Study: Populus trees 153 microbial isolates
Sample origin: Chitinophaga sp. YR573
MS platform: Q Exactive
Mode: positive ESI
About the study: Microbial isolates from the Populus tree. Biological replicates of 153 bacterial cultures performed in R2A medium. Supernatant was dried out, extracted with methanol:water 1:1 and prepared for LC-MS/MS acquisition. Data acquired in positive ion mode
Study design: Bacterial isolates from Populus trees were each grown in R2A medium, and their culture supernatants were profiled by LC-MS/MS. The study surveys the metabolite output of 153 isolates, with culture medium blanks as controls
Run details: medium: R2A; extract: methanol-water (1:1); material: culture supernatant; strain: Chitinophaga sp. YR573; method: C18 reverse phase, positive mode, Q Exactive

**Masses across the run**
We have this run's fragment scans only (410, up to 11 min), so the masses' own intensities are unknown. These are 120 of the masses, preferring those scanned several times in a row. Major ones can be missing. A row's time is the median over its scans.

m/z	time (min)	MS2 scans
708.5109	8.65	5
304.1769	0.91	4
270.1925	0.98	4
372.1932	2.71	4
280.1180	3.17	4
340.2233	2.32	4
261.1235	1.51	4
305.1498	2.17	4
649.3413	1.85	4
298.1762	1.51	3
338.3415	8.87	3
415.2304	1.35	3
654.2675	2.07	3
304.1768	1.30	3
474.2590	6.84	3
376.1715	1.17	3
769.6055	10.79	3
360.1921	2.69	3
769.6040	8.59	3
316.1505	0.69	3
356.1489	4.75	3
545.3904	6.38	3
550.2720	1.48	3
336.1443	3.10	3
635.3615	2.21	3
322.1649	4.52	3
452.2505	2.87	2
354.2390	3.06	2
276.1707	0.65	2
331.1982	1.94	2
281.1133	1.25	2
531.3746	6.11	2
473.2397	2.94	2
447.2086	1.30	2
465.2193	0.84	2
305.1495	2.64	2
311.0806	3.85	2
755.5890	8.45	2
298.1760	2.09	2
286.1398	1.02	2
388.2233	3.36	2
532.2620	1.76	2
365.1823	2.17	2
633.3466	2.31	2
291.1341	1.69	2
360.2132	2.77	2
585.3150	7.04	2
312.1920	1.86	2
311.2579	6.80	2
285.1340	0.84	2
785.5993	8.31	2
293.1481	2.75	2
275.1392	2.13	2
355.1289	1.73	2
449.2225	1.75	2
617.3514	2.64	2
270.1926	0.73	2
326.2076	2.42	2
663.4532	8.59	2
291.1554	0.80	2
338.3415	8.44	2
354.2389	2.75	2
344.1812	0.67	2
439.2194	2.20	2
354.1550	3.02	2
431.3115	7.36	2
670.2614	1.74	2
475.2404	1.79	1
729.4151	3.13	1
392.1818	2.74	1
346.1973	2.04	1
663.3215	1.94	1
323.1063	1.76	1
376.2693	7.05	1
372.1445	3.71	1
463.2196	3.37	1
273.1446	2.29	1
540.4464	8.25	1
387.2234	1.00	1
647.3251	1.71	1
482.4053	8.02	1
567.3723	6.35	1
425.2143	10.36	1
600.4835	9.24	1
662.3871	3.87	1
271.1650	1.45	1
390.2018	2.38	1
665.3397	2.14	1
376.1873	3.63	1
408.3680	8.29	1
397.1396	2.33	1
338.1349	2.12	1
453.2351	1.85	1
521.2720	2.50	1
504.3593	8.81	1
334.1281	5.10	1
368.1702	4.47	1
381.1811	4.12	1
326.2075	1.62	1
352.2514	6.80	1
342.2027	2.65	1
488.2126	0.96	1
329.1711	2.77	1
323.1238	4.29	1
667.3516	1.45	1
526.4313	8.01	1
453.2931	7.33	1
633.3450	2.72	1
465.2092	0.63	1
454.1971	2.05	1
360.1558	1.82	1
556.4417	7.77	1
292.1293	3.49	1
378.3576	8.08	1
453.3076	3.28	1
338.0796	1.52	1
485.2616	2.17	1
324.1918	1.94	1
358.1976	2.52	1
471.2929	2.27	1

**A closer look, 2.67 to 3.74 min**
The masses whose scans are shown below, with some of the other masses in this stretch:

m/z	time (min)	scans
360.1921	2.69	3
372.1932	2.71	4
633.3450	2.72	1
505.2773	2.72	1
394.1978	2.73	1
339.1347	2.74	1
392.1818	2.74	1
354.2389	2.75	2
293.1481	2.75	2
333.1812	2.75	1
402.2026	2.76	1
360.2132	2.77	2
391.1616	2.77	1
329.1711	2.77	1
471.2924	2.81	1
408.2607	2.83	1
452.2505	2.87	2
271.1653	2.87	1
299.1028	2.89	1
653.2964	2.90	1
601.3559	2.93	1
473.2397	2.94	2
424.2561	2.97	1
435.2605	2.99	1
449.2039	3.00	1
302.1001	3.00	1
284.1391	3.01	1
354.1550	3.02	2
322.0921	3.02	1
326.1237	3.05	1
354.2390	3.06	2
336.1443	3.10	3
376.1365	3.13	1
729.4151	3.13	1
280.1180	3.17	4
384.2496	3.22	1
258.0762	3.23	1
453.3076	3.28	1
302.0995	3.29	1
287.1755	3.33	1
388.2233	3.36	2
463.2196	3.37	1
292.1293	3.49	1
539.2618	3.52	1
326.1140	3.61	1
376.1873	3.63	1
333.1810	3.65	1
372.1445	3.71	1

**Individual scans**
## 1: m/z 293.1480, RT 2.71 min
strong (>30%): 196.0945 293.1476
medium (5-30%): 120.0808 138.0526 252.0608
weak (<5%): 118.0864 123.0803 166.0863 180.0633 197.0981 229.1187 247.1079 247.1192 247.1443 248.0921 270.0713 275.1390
Ion C13H22N2NaO4+, likely [M+Na]+ of C13H22N2O4; structure open. Likely class: Carboxylic acids and derivatives. This ion alone may not settle the call.
Annotated peaks: 293.1476 = precursor; 229.1187 = C10H17N2O4+ (C3H5Na lost); 196.0945 = C8H15NNaO3+ (C5H7NO lost); 180.0633 = C7H11NNaO3+ (C6H11NO lost); 166.0863 = C9H12NO2+ (C4H10NNaO2 lost); 138.0526 = C5H9NNaO2+ (C8H13NO2 lost); 120.0808 = C8H10N+ (C5H12NNaO4 lost); 118.0864 = C5H12NO2+ (C8H10NNaO2 lost)

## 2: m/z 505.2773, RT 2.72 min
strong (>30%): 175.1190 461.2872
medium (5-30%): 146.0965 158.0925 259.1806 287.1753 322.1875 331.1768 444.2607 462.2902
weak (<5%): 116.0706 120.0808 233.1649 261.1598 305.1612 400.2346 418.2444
Ion C24H37N6O6+, likely [M+H]+ of C24H36N6O6; structure open.
Annotated peaks: 461.2872 = C23H37N6O4+ (CO2 lost); 444.2607 = C23H34N5O4+ (CH3NO2 lost); 418.2444 = C21H32N5O4+ (C3H5NO2 lost); 400.2346 = C21H30N5O3+ (C3H7NO3 lost); 331.1768 = C17H23N4O3+ (C7H14N2O3 lost); 322.1875 = C15H24N5O3+ (C9H13NO3 lost); 287.1753 = C17H23N2O2+; 259.1806 = C16H23N2O+; 233.1649 = C14H21N2O+; 175.1190 = C6H15N4O2+; 158.0925 = C6H12N3O2+; 146.0965 = C10H12N+

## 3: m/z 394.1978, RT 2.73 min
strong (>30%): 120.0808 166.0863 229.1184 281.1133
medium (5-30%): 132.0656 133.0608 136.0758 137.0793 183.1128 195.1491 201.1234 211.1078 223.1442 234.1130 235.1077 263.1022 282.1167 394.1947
[M+H]+ of C19H27N3O6; a weak lead is Leu-Asp-Phe, CC(C)CC(N)C(=O)NC(CC(=O)O)C(=O)NC(Cc1ccccc1)C(=O)O or something close to it.
Annotated peaks: 394.1947 = precursor; 281.1133 = C13H17N2O5+ (C6H11NO lost); 263.1022 = C13H15N2O4+ (C6H13NO2 lost); 235.1077 = C12H15N2O3+ (C7H13NO3 lost); 234.1130 = C13H16NO3+ (C6H12N2O3 lost); 229.1184 = C10H17N2O4+ (C9H11NO2 lost); 223.1442 = C12H19N2O2+ (C7H9NO4 lost); 211.1078 = C10H15N2O3+ (C9H13NO3 lost); 201.1234 = C9H17N2O3+ (C10H11NO3 lost); 195.1491 = C11H19N2O+ (C8H9NO5 lost); 183.1128 = C9H15N2O2+; 166.0863 = C9H12NO2+; 136.0758 = C8H10NO+; 133.0608 = C4H9N2O3+; 132.0656 = C5H10NO3+; 120.0808 = C8H10N+

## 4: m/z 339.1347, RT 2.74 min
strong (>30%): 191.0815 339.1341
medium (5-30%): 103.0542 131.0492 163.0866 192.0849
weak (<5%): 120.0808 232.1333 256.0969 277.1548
Ion C19H19N2O4+, likely [M+H]+ of C19H18N2O4; structure open. A better scan would help confirm this.
Annotated peaks: 339.1341 = precursor; 191.0815 = C10H11N2O2+ (C9H8O2 lost); 163.0866 = C9H11N2O+ (C10H8O3 lost); 131.0492 = C9H7O+; 120.0808 = C8H10N+; 103.0542 = C8H7+

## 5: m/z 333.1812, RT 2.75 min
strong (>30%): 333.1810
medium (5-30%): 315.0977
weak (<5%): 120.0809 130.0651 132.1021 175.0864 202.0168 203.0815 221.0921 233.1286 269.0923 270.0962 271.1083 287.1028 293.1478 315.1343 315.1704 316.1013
Best ion formula, uncertain: C18H25N2O4+. This ion alone may not settle the call.

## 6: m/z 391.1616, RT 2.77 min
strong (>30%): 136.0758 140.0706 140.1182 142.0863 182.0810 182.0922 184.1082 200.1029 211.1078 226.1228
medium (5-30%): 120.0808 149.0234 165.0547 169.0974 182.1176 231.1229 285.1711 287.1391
Ion C18H23N4O6+, likely [M+H]+ of C18H22N4O6; structure open.
Annotated peaks: 287.1391 = C16H19N2O3+ (C2H4N2O3 lost); 285.1711 = C16H21N4O+ (C2H2O5 lost); 231.1229 = C11H19O5+ (C7H4N4O lost); 226.1228 = C15H16NO+ (C3H7N3O5 lost); 211.1078 = C10H15N2O3+ (C8H8N2O3 lost); 200.1029 = C8H14N3O3+ (C10H9NO3 lost); 184.1082 = C8H14N3O2+; 182.1176 = C10H16NO2+; 182.0922 = C8H12N3O2+; 182.0810 = C9H12NO3+; 169.0974 = C8H13N2O2+; 165.0547 = C9H9O3+; 149.0234 = C8H5O3+; 142.0863 = C7H12NO2+; 140.1182 = C7H14N3+; 140.0706 = C7H10NO2+; 136.0758 = C8H10NO+; 120.0808 = C8H10N+

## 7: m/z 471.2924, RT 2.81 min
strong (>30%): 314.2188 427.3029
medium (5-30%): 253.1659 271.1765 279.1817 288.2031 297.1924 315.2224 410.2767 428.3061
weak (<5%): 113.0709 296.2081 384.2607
Precursor loses CO2 to 427.3029.

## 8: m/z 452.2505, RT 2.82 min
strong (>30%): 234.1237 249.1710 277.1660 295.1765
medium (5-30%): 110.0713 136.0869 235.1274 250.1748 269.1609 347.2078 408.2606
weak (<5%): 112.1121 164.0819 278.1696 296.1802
Best ion formula, uncertain: C21H34N5O6+.
Annotated peaks: 408.2606 = C20H34N5O4+ (CO2 lost); 347.2078 = C18H27N4O3+ (C3H7NO3 lost); 295.1765 = C14H23N4O3+ (C7H11NO3 lost); 277.1660 = C14H21N4O2+ (C7H13NO4 lost); 269.1609 = C12H21N4O3+ (C9H13NO3 lost); 249.1710 = C13H21N4O+; 234.1237 = C12H16N3O2+; 136.0869 = C7H10N3+; 110.0713 = C5H8N3+

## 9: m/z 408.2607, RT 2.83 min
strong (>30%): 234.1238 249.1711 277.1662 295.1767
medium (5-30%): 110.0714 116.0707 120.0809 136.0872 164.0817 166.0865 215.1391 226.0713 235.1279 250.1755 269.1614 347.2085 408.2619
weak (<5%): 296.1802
Ion C20H34N5O4+, likely [M+H]+ of C20H33N5O4; structure open.
Annotated peaks: 408.2619 = precursor; 347.2085 = C18H27N4O3+ (C2H7NO lost); 295.1767 = C14H23N4O3+ (C6H11NO lost); 277.1662 = C14H21N4O2+ (C6H13NO2 lost); 269.1614 = C12H21N4O3+ (C8H13NO lost); 249.1711 = C13H21N4O+ (C7H13NO3 lost); 234.1238 = C12H16N3O2+ (C8H18N2O2 lost); 215.1391 = C10H19N2O3+ (C10H15N3O lost); 166.0865 = C9H12NO2+; 164.0817 = C8H10N3O+; 136.0872 = C7H10N3+; 120.0809 = C8H10N+; 116.0707 = C5H10NO2+; 110.0714 = C5H8N3+

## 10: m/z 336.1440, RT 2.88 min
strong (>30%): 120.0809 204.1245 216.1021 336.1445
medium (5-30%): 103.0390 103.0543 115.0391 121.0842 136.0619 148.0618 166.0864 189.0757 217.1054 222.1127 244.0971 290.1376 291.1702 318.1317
Ion C17H22NO6+, likely [M+H]+ of C17H21NO6; structure open.
Annotated peaks: 336.1445 = precursor; 244.0971 = C14H14NO3+ (C3H8O3 lost); 222.1127 = C12H16NO3+ (C5H6O3 lost); 216.1021 = C13H14NO2+ (C4H8O4 lost); 189.0757 = C8H13O5+ (C9H9NO lost); 166.0864 = C9H12NO2+ (C8H10O4 lost); 120.0809 = C8H10N+; 115.0391 = C5H7O3+; 103.0543 = C8H7+; 103.0390 = C4H7O3+

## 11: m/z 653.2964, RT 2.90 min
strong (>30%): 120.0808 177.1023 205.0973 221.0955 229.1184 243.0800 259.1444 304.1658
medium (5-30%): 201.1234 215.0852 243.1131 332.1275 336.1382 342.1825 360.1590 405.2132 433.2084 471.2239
Ion C29H45N6O9S+, likely [M+H]+ of C29H44N6O9S; structure open. Likely class: Carboxylic acids and derivatives.
Annotated peaks: 360.1590 = C15H26N3O5S+; 342.1825 = C19H24N3O3+; 304.1658 = C16H22N3O3+; 259.1444 = C15H19N2O2+; 229.1184 = C10H17N2O4+; 205.0973 = C11H13N2O2+; 201.1234 = C9H17N2O3+; 177.1023 = C10H13N2O+; 120.0808 = C8H10N+

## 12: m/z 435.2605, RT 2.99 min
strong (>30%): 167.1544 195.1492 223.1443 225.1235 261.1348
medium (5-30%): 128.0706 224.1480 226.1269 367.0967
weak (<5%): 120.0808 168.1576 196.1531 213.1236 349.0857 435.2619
Ion C22H35N4O5+, likely [M+H]+ of C22H34N4O5; structure open.
Annotated peaks: 435.2619 = precursor; 261.1348 = C13H17N4O2+ (C9H18O3 lost); 225.1235 = C11H17N2O3+; 223.1443 = C12H19N2O2+; 195.1492 = C11H19N2O+; 167.1544 = C10H19N2+; 128.0706 = C6H10NO2+; 120.0808 = C8H10N+

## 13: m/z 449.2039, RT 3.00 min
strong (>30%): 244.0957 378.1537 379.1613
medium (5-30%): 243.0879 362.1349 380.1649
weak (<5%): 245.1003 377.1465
Formula candidates: C21H29N4O7+, score 0.11.

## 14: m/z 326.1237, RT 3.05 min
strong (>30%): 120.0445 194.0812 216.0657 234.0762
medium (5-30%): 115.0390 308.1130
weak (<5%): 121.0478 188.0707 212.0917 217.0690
Ion C15H20NO7+, likely [M+H]+ of C15H19NO7; structure open. Likely class: Benzene and substituted derivatives.
Annotated peaks: 308.1130 = C15H18NO6+ (H2O lost); 234.0762 = C12H12NO4+ (C3H8O3 lost); 216.0657 = C12H10NO3+; 194.0812 = C10H12NO3+ (C5H8O4 lost); 120.0445 = C7H6NO+; 115.0390 = C5H7O3+
Ranked candidates for C15H19NO7 [M+H]+: 21% O=C(O)CCCC(=O)Nc1ccccc1C(=O)OCC(O)CO (in silico); 79% none of these

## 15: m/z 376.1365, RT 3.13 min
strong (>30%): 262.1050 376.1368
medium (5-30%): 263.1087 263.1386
Ion C17H23NNaO7+, likely [M+Na]+ of C17H23NO7; structure open. Likely class: Carboxylic acids and derivatives.
Annotated peaks: 376.1368 = precursor; 262.1050 = C12H17NNaO4+ (C5H6O3 lost)

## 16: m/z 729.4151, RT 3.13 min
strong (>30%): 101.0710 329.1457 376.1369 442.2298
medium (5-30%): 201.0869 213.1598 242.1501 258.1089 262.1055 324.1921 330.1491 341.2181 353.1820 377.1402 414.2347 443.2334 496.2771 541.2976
Small ions: 101.0710 C4H9N2O+.

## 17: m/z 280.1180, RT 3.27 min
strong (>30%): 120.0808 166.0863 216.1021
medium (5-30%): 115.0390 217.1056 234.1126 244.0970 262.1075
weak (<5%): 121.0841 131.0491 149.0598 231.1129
Ion C14H18NO5+, likely [M+H]+ of C14H17NO5; structure open. Likely class: Carboxylic acids and derivatives.
Annotated peaks: 262.1075 = C14H16NO4+ (H2O lost); 244.0970 = C14H14NO3+ (2 H2O lost); 234.1126 = C13H16NO3+ (CH2O2 lost); 216.1021 = C13H14NO2+ (CH2O2 + H2O lost); 166.0863 = C9H12NO2+ (C5H6O3 lost); 149.0598 = C9H9O2+ (C5H9NO3 lost); 131.0491 = C9H7O+ (C5H11NO4 lost); 120.0808 = C8H10N+ (C6H8O5 lost); 115.0390 = C5H7O3+ (C9H11NO2 lost)
Ranked candidates for C14H17NO5 [M+H]+: 14% 5-[[(1S)-1-carboxy-2-phenylethyl]amino]-5-oxopentanoic acid, O=C(O)CCCC(=O)NC(Cc1ccccc1)C(=O)O; 4% CC(CC(=O)NC(Cc1ccccc1)C(=O)O)C(=O)O (in silico); 4% CC(CC(=O)O)C(=O)NC(Cc1ccccc1)C(=O)O (in silico); 78% none of these

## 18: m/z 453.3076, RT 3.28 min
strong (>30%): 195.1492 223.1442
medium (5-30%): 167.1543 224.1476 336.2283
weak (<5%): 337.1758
Ion C23H41N4O5+, likely [M+H]+ of C23H40N4O5; structure open.
Annotated peaks: 336.2283 = C18H30N3O3+ (C5H11NO2 lost); 223.1442 = C12H19N2O2+; 195.1492 = C11H19N2O+; 167.1543 = C10H19N2+

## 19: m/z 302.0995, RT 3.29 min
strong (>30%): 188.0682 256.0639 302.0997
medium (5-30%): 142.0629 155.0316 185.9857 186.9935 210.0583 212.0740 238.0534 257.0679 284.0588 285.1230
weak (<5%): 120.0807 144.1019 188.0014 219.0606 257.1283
Ion C14H17NNaO5+, likely [M+Na]+ of C14H17NO5; structure open.

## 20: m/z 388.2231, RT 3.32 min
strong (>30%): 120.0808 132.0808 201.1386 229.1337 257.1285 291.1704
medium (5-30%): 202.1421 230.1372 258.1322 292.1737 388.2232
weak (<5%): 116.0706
Ion C21H30N3O4+, likely [M+H]+ of C21H29N3O4; structure open. Likely class: Carboxylic acids and derivatives.
Annotated peaks: 388.2232 = precursor; 291.1704 = C16H23N2O3+ (C5H7NO lost); 257.1285 = C15H17N2O2+ (C6H13NO2 lost); 229.1337 = C14H17N2O+ (C7H13NO3 lost); 201.1386 = C13H17N2+ (C8H13NO4 lost); 132.0808 = C9H10N+; 120.0808 = C8H10N+

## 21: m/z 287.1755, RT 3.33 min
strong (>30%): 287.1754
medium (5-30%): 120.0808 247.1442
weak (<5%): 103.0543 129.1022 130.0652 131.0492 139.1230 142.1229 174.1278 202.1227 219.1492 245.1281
The ion is C17H23N2O2+.
Annotated peaks: 287.1754 = precursor; 247.1442 = C14H19N2O2+ (C3H4 lost); 219.1492 = C13H19N2O+ (C4H4O lost); 202.1227 = C13H16NO+ (C4H7NO lost); 174.1278 = C12H16N+ (C5H7NO2 lost); 142.1229 = C8H16NO+ (C9H7NO lost); 139.1230 = C8H15N2+ (C9H8O2 lost); 131.0492 = C9H7O+ (C8H16N2O lost); 130.0652 = C9H8N+ (C8H15NO2 lost); 129.1022 = C6H13N2O+ (C11H10O lost); 120.0808 = C8H10N+ (C9H13NO2 lost); 103.0543 = C8H7+ (C9H16N2O2 lost)

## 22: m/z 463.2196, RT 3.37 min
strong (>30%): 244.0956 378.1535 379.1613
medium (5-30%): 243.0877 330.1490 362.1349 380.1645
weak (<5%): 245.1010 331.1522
Formula candidates: C22H31N4O7+, score 0.10.

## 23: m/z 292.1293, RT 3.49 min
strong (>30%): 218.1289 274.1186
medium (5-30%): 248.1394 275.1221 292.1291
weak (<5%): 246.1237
Best ion formula, uncertain: C14H18N3O4+. Possibly formed in the source.
Annotated peaks: 292.1291 = precursor; 274.1186 = C14H16N3O3+ (H2O lost); 248.1394 = C13H18N3O2+ (CO2 lost); 246.1237 = C13H16N3O2+ (CH2O2 lost); 218.1289 = C12H16N3O+ (C2H2O3 lost)

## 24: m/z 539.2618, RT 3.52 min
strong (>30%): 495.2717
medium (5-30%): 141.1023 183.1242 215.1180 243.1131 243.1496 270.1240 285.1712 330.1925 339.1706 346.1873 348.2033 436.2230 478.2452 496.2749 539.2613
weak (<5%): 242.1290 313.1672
Ion C27H35N6O6+, likely [M+H]+ of C27H34N6O6; structure open. Likely class: Carboxylic acids and derivatives.
Annotated peaks: 539.2613 = precursor; 495.2717 = C26H35N6O4+ (CO2 lost); 478.2452 = C26H32N5O4+ (CH3NO2 lost); 436.2230 = C25H30N3O4+ (C2H5N3O2 lost); 348.2033 = C17H26N5O3+ (C10H9NO3 lost); 346.1873 = C17H24N5O3+ (C10H11NO3 lost); 339.1706 = C20H23N2O3+; 285.1712 = C16H21N4O+; 270.1240 = C15H16N3O2+; 243.1496 = C15H19N2O+; 243.1131 = C14H15N2O2+; 242.1290 = C14H16N3O+; 215.1180 = C13H15N2O+; 183.1242 = C8H15N4O+; 141.1023 = C7H13N2O+

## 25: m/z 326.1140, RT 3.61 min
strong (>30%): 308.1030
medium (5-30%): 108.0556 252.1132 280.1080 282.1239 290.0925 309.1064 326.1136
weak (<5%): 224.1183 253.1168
Ion C17H16N3O4+, likely [M+H]+ of C17H15N3O4; structure open.
Annotated peaks: 326.1136 = precursor; 308.1030 = C17H14N3O3+ (H2O lost); 290.0925 = C17H12N3O2+ (2 H2O lost); 282.1239 = C16H16N3O2+ (CO2 lost); 280.1080 = C16H14N3O2+ (CH2O2 lost); 252.1132 = C15H14N3O+ (C2H2O3 lost); 224.1183 = C14H14N3+ (C3H2O4 lost); 108.0556 = C5H6N3+

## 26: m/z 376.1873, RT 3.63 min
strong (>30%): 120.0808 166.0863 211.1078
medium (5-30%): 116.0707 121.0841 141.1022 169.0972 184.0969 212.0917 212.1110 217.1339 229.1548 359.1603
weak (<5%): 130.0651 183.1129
Ion C19H26N3O5+, likely [M+H]+ of C19H25N3O5; structure open. Likely class: Carboxylic acids and derivatives.
Annotated peaks: 359.1603 = C19H23N2O5+ (NH3 lost); 229.1548 = C11H21N2O3+ (C8H5NO2 lost); 217.1339 = C13H17N2O+ (C6H9NO4 lost); 212.0917 = C10H14NO4+ (C9H12N2O lost); 211.1078 = C10H15N2O3+ (C9H11NO2 lost); 184.0969 = C9H14NO3+ (C10H12N2O2 lost); 169.0972 = C8H13N2O2+; 166.0863 = C9H12NO2+; 141.1022 = C7H13N2O+; 130.0651 = C9H8N+; 120.0808 = C8H10N+; 116.0707 = C5H10NO2+
Ranked candidates for C19H25N3O5 [M+H]+: 22% CC(C)CC1NC(=O)C(CC(=O)NC(Cc2ccccc2)C(=O)O)NC1=O (in silico); 78% none of these

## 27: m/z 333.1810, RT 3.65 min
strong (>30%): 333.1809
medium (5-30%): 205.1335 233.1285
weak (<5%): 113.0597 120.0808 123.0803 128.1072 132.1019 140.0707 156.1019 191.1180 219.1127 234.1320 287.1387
Best ion formula, uncertain: C18H25N2O4+.
Annotated peaks: 333.1809 = precursor; 233.1285 = C13H17N2O2+ (C5H8O2 lost); 219.1127 = C12H15N2O2+ (C6H10O2 lost); 205.1335 = C12H17N2O+ (C6H8O3 lost); 140.0707 = C7H10NO2+ (C11H15NO2 lost); 132.1019 = C6H14NO2+; 128.1072 = C7H14NO+; 120.0808 = C8H10N+

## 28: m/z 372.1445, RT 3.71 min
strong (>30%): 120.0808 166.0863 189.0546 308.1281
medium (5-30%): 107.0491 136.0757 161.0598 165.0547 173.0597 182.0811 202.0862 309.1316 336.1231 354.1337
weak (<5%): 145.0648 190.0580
Ion C20H22NO6+, likely [M+H]+ of C20H21NO6; structure open. Likely class: Carboxylic acids and derivatives.
Annotated peaks: 354.1337 = C20H20NO5+ (H2O lost); 336.1231 = C20H18NO4+ (2 H2O lost); 308.1281 = C19H18NO3+ (CH2O2 + H2O lost); 202.0862 = C12H12NO2+ (C8H10O4 lost); 189.0546 = C11H9O3+ (C9H13NO3 lost); 182.0811 = C9H12NO3+ (C11H10O3 lost); 173.0597 = C11H9O2+ (C9H13NO4 lost); 166.0863 = C9H12NO2+; 165.0547 = C9H9O3+; 161.0598 = C10H9O2+; 136.0757 = C8H10NO+; 120.0808 = C8H10N+; 107.0491 = C7H7O+

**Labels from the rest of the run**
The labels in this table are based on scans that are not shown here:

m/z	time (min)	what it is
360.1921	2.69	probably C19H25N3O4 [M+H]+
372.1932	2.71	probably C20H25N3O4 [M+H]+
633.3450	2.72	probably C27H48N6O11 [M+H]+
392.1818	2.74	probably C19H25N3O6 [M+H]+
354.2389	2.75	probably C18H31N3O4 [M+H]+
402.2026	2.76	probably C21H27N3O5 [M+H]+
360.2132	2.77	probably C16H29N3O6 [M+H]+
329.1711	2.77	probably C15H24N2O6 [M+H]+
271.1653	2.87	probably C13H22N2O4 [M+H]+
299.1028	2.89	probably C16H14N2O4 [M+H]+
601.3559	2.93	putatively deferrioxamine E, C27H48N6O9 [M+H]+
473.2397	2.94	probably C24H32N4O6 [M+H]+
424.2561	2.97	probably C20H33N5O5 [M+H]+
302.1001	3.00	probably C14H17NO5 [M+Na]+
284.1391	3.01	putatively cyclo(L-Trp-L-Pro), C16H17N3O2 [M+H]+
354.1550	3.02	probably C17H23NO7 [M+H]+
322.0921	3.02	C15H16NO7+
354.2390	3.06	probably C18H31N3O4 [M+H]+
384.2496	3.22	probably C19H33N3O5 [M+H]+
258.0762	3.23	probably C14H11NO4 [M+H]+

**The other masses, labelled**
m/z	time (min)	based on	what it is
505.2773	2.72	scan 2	probably C24H36N6O6 [M+H]+
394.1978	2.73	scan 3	tentatively Leu-Asp-Phe or an isomer, C19H27N3O6 [M+H]+
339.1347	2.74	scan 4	probably C19H18N2O4 [M+H]+
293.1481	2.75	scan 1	probably C13H22N2O4 [M+Na]+
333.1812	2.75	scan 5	tentatively C18H25N2O4+
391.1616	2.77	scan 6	probably C18H22N4O6 [M+H]+
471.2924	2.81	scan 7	unassigned
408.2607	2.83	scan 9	probably C20H33N5O4 [M+H]+
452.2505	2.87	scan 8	tentatively C21H34N5O6+
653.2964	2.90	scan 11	probably C29H44N6O9S [M+H]+
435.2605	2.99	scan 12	probably C22H34N4O5 [M+H]+
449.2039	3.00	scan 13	unassigned
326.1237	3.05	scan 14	probably C15H19NO7 [M+H]+
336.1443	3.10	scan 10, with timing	probably [M+H-H2O]+ of the molecule that gives 354.1550 (C17H23NO7)
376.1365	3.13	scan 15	probably C17H23NO7 [M+Na]+
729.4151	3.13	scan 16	unassigned
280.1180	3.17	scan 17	probably C14H17NO5 [M+H]+
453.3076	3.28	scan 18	probably C23H40N4O5 [M+H]+
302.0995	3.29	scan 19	probably C14H17NO5 [M+Na]+
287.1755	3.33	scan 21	C17H23N2O2+
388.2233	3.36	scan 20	probably C21H29N3O4 [M+H]+
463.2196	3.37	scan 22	unassigned
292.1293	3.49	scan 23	tentatively C14H18N3O4+
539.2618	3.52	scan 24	probably C27H34N6O6 [M+H]+
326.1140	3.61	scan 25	probably C17H15N3O4 [M+H]+
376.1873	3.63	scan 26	probably C19H25N3O5 [M+H]+
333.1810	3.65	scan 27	tentatively C18H25N2O4+
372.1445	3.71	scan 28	probably C20H21NO6 [M+H]+

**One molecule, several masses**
- At 3.02 min, 2 masses probably come from one molecule, C17H23NO7: 354.1550 [M+H]+ and 336.1443 [M+H-H2O]+.